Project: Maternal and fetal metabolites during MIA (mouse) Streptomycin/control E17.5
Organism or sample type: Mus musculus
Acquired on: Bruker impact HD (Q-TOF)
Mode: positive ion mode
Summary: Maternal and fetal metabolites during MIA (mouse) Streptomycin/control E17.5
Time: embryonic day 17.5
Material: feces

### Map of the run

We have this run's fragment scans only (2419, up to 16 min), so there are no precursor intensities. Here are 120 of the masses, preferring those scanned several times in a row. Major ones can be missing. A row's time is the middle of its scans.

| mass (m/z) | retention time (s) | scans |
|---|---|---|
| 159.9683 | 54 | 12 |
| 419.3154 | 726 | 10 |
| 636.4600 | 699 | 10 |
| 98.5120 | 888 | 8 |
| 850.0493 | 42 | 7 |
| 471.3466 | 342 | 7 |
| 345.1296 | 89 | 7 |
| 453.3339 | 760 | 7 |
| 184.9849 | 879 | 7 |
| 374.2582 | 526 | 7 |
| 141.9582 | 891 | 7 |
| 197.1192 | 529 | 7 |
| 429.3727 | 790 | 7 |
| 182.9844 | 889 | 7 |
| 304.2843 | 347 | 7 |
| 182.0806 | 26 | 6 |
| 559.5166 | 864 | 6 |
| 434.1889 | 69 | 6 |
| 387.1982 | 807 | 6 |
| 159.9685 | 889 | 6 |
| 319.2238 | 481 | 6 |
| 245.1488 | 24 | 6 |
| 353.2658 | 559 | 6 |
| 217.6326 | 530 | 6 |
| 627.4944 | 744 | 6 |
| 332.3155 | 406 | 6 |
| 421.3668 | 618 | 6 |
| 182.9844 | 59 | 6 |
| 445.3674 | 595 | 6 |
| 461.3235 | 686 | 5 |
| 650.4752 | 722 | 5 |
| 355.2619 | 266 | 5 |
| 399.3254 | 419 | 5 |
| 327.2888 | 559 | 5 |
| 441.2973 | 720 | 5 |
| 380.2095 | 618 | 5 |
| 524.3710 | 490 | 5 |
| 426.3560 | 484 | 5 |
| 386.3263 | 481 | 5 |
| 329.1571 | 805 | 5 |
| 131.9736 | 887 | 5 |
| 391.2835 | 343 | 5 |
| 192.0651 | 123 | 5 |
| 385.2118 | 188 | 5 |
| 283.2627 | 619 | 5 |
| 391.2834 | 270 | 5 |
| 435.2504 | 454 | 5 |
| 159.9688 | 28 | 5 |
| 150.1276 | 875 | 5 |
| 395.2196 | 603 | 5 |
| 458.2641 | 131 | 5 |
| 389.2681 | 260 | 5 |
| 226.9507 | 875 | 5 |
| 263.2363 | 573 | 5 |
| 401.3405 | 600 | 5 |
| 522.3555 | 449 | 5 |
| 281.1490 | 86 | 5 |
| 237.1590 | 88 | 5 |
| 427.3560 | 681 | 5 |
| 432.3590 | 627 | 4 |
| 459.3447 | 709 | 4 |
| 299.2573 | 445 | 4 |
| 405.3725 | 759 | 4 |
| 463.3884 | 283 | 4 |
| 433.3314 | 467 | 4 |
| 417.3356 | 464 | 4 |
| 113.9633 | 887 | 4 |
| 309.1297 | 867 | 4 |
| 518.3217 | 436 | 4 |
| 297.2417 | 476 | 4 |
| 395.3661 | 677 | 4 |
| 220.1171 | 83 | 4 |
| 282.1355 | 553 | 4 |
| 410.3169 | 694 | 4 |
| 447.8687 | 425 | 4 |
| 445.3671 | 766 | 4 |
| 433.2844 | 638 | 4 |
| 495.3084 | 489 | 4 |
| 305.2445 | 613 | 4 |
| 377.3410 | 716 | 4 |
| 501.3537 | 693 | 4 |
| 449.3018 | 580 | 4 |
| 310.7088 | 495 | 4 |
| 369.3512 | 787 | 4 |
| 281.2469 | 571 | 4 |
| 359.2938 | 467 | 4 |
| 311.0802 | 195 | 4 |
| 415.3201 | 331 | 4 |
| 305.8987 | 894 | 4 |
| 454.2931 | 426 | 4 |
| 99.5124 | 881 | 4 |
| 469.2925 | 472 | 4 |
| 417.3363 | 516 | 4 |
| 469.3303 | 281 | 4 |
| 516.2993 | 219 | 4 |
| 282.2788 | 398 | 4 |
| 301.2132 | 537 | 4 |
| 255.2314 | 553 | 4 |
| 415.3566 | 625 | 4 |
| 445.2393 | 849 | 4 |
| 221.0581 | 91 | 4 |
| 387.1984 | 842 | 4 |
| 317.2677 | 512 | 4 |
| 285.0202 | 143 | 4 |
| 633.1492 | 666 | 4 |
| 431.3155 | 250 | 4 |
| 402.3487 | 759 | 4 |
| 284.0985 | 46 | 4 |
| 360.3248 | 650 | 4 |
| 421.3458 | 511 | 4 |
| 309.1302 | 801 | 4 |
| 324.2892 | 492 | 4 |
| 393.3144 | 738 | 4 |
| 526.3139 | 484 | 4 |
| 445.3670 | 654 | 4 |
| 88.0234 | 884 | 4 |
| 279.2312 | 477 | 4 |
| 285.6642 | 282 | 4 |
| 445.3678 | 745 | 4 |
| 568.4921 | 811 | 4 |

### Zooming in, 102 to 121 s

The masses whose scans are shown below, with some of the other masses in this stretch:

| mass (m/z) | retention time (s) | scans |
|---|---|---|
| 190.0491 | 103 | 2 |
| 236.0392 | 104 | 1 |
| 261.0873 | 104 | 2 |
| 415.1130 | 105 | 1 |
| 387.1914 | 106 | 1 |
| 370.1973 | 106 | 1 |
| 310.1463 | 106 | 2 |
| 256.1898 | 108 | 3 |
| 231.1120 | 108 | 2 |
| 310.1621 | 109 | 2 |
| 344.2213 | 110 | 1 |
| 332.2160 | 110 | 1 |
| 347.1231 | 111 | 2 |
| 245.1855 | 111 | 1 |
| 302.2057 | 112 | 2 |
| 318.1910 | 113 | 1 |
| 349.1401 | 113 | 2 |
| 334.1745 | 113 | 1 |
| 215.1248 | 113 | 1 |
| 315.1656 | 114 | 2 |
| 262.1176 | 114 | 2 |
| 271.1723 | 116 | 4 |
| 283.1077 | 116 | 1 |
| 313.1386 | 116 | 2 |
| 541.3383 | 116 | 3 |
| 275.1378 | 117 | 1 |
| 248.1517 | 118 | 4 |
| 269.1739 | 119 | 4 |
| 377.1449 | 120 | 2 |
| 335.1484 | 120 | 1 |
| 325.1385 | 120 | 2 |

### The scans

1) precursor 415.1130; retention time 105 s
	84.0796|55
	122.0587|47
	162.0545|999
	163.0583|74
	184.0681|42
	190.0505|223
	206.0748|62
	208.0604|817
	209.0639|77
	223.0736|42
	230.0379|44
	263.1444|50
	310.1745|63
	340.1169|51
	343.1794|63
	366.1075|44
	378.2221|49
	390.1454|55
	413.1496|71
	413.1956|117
C20H19N2O8+; most likely C10H9NO4 as [2M+H]+. No structure assigned. This ion alone may not settle the call.
Peak formulas, by exact mass:
340.1169 = C19H18NO5+ loss of CHNO3
208.0604 = C10H10NO4+
162.0545 = C9H8NO2+
122.0587 = C7H8NO+
84.0796 = C5H10N+

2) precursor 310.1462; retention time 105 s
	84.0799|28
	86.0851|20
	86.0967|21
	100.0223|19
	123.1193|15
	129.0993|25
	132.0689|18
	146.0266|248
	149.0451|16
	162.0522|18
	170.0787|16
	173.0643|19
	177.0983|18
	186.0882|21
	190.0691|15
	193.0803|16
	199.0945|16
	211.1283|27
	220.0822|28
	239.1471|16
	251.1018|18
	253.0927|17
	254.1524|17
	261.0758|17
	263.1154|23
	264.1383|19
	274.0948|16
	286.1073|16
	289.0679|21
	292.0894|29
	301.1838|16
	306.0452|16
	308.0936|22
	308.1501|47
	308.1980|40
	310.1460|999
Small ions: 86.0967 C5H12N+, 84.0799 C5H10N+. Candidate ion formulas, none certain: C16H24NO3S+ 0.11.

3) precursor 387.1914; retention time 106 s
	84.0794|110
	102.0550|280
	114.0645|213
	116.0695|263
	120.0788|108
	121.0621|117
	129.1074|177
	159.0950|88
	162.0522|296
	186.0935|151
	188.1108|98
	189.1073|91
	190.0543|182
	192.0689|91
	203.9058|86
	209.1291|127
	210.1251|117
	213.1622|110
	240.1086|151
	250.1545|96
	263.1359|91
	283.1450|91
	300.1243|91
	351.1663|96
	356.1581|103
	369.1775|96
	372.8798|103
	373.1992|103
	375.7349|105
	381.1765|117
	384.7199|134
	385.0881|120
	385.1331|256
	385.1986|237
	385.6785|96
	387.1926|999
Tentative composition C21H27N2O5+.

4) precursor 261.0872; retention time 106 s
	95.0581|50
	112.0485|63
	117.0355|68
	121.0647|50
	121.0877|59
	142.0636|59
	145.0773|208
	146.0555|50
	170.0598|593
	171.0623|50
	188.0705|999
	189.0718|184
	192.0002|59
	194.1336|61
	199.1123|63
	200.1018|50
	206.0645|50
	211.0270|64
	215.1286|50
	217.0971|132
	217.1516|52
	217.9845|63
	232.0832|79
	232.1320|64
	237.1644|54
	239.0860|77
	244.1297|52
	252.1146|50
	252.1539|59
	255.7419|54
Neutral losses: CO2 to 217.0971. Small ions: 121.0647 C8H9O+. Candidate ion formulas, none certain: C13H13N2O4+ 0.45.

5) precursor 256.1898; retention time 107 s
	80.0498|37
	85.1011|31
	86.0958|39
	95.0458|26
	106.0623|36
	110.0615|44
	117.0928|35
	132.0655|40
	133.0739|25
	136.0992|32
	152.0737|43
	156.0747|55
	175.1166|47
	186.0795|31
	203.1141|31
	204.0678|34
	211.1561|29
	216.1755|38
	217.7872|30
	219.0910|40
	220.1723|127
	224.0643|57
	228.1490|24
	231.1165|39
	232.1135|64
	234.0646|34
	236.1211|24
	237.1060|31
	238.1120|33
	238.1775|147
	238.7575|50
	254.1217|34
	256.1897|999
Tentative composition C14H26NO3+. This scan alone may not settle the call.

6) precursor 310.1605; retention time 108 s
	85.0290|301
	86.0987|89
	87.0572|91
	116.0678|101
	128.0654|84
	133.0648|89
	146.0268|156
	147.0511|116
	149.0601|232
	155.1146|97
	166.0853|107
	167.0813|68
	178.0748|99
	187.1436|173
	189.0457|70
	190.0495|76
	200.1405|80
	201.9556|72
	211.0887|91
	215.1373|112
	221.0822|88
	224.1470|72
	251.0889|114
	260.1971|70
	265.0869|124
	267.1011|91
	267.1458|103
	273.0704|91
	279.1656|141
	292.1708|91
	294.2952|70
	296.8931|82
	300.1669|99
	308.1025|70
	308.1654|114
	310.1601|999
Not annotated.

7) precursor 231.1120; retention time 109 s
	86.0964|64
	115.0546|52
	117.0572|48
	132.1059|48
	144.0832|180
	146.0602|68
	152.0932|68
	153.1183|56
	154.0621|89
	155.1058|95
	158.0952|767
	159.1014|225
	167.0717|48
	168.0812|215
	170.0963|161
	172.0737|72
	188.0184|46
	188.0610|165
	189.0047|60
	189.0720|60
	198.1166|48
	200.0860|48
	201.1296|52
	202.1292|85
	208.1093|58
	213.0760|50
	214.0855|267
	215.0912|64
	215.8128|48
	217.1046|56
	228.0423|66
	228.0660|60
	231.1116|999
C13H15N2O2+; most likely C13H14N2O2 as [M+H]+. No structure assigned.
Peak formulas, by exact mass:
231.1116 = precursor
214.0855 = C13H12NO2+ loss of NH3
170.0963 = C12H12N+ loss of CH3NO2
168.0812 = C12H10N+ loss of CH5NO2
158.0952 = C11H12N+ loss of C2H3NO2
146.0602 = C9H8NO+ loss of C4H7NO
115.0546 = C9H7+
Possible structures for C13H14N2O2 [M+H]+ (probability):
Tetrahydroharman-3-carboxylic acid, CC1NC(C(=O)O)Cc2c1[nH]c1ccccc21 (32%)
other (68%)

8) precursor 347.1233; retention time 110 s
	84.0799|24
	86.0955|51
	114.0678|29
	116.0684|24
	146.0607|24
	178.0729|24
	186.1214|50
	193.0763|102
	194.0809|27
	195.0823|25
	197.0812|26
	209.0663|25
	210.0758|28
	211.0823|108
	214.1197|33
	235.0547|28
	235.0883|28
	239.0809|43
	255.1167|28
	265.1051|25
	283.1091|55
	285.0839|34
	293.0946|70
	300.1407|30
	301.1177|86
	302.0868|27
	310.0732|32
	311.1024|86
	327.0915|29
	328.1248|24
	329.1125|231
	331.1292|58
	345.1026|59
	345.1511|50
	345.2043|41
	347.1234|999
The ion is C17H19N2O6+.
Peak formulas, by exact mass:
347.1234 = precursor
329.1125 = C17H17N2O5+ loss of H2O
311.1024 = C17H15N2O4+ loss of 2 H2O
301.1177 = C16H17N2O4+ loss of CH2O2
239.0809 = C14H11N2O2+
211.0823 = C10H13NO4+•
210.0758 = C10H12NO4+
197.0812 = C10H13O4+
193.0763 = C13H9N2+
178.0729 = C9H10N2O2+•
86.0955 = C5H12N+
84.0799 = C5H10N+
Possible structures for C17H18N2O6 [M+H]+ (probability):
Nifedipine, COC(=O)C1=C(C)NC(C)=C(C(=O)OC)C1c1ccccc1[N+](=O)[O-] (10%)
other (90%)

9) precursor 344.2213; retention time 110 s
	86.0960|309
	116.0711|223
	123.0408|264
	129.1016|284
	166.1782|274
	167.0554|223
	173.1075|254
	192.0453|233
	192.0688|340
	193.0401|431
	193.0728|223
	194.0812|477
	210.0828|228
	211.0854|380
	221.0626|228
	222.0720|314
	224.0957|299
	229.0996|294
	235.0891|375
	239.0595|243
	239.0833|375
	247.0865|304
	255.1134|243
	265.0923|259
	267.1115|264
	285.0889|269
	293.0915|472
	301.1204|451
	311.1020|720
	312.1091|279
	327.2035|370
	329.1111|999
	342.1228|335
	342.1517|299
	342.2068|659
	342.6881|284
Tentative composition C21H30NO3+. Some main peaks are unassigned, so the spectrum may be mixed.

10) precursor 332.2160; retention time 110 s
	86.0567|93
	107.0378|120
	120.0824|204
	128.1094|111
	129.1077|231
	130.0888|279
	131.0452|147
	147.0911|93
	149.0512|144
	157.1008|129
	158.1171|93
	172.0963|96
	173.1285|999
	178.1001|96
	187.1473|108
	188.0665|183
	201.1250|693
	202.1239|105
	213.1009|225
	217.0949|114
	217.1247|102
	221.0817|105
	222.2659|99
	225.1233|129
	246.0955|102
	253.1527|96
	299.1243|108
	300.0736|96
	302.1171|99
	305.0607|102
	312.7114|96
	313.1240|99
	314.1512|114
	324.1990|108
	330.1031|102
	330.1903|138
Tentative composition C15H30N3O5+. This scan alone may not settle the call.

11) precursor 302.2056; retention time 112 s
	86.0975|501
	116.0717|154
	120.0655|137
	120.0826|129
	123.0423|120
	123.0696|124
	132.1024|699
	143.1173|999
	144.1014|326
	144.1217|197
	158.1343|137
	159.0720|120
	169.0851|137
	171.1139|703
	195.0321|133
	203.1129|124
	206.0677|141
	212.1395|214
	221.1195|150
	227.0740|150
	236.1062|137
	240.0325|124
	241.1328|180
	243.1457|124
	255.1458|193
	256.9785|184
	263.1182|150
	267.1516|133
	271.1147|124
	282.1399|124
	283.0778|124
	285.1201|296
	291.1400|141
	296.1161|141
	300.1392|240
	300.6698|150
Tentative composition C14H28N3O4+. This scan alone may not settle the call.

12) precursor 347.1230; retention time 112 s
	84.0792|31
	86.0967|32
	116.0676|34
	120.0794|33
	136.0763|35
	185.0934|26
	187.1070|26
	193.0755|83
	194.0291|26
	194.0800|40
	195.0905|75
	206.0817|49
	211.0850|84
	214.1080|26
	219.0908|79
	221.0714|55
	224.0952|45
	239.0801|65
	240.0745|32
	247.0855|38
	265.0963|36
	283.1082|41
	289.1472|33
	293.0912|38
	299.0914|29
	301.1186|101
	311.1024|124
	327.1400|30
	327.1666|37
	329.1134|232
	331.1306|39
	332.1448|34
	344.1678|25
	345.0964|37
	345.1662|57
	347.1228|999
C17H19N2O6+; most likely C17H18N2O6 as [M+H]+. No structure assigned.
Peak formulas, by exact mass:
347.1228 = precursor
329.1134 = C17H17N2O5+ loss of H2O
311.1024 = C17H15N2O4+ loss of 2 H2O
301.1186 = C16H17N2O4+ loss of CH2O2
293.0912 = C17H13N2O3+ loss of 3 H2O
265.0963 = C16H13N2O2+
247.0855 = C16H11N2O+
239.0801 = C14H11N2O2+
219.0908 = C15H11N2+
211.0850 = C13H11N2O+
195.0905 = C13H11N2+
193.0755 = C13H9N2+
136.0763 = C8H10NO+
120.0794 = C8H10N+
86.0967 = C5H12N+
Possible structures for C17H18N2O6 [M+H]+ (probability):
O=C(O)c1cc2c([nH]c3ccccc32)c(C(O)CC(O)C(O)CO)n1 (in silico) (18%)
other (82%)

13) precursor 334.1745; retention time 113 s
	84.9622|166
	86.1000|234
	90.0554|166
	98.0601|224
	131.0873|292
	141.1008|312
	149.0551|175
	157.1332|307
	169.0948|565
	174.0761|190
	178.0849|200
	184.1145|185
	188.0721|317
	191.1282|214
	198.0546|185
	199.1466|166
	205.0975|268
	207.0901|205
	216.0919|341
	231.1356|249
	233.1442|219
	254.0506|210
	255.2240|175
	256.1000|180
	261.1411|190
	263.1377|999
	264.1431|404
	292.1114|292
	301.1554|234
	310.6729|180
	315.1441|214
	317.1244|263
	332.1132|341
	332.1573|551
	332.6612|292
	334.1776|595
Small ions: 157.1332 C8H17N2O+, 98.0601 C5H8NO+.

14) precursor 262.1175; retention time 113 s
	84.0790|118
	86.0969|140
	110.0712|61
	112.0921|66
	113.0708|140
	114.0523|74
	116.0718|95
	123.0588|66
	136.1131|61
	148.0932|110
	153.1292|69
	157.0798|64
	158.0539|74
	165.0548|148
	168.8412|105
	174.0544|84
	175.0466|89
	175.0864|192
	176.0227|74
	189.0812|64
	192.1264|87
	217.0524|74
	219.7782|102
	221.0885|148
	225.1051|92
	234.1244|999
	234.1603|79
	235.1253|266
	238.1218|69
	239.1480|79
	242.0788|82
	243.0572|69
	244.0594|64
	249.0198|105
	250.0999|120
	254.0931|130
Tentative composition C13H16N3O3+. This scan alone may not settle the call.

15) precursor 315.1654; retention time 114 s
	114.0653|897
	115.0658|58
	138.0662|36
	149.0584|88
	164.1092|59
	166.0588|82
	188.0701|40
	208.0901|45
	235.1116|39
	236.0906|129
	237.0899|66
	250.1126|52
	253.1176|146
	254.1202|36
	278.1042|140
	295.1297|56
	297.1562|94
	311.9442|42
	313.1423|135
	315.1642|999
Small ions: 114.0653 C4H8N3O+. Candidate ion formulas, none certain: C13H23N4O5+ 0.11.

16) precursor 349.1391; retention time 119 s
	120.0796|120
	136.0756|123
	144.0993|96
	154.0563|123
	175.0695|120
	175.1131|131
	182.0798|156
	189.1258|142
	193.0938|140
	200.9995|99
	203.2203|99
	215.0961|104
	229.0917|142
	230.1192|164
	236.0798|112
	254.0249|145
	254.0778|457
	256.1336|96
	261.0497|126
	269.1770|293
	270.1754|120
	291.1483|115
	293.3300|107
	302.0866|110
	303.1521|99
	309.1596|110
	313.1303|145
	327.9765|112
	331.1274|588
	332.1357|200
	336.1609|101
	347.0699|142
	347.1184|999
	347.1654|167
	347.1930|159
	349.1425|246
Neutral losses: H2O to 331.1274. Small ions: 136.0756 C8H10NO+.

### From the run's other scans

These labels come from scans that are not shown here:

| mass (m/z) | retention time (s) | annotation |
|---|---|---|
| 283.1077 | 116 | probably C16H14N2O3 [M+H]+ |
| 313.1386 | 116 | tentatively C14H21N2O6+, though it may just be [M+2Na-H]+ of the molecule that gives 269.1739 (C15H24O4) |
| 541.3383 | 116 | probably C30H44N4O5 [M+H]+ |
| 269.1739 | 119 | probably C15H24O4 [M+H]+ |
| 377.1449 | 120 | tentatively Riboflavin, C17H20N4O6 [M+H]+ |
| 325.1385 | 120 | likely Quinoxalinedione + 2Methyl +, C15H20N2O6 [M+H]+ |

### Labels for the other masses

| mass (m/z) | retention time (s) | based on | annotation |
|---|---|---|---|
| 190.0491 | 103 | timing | probably [M+H-H2O]+ of the molecule that gives 415.1130 (C10H9NO4) |
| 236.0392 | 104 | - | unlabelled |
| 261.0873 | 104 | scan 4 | unlabelled |
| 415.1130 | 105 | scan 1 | probably C10H9NO4 [2M+H]+ |
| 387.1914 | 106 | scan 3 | tentatively C21H27N2O5+ |
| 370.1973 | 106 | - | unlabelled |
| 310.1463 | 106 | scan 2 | unlabelled |
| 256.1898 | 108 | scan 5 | tentatively C14H26NO3+ |
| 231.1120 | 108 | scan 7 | probably C13H14N2O2 [M+H]+ |
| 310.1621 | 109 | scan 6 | unlabelled |
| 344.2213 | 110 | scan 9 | tentatively C21H30NO3+ (the spectrum may be mixed) |
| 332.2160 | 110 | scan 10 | tentatively C15H30N3O5+ |
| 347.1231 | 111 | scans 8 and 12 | probably C17H18N2O6 [M+H]+ |
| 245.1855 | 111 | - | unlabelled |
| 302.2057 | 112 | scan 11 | tentatively C14H28N3O4+ |
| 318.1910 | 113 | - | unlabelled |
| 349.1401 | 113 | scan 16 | unlabelled |
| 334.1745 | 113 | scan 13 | unlabelled |
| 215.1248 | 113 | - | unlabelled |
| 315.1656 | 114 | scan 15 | unlabelled |
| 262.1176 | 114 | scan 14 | tentatively C13H16N3O3+ |
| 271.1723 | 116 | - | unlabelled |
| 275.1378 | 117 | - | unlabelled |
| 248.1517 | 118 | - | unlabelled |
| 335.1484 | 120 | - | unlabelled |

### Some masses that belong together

- At 105 s, 2 masses probably come from one molecule, C10H9NO4: 415.1130 [2M+H]+ and 190.0491 [M+H-H2O]+.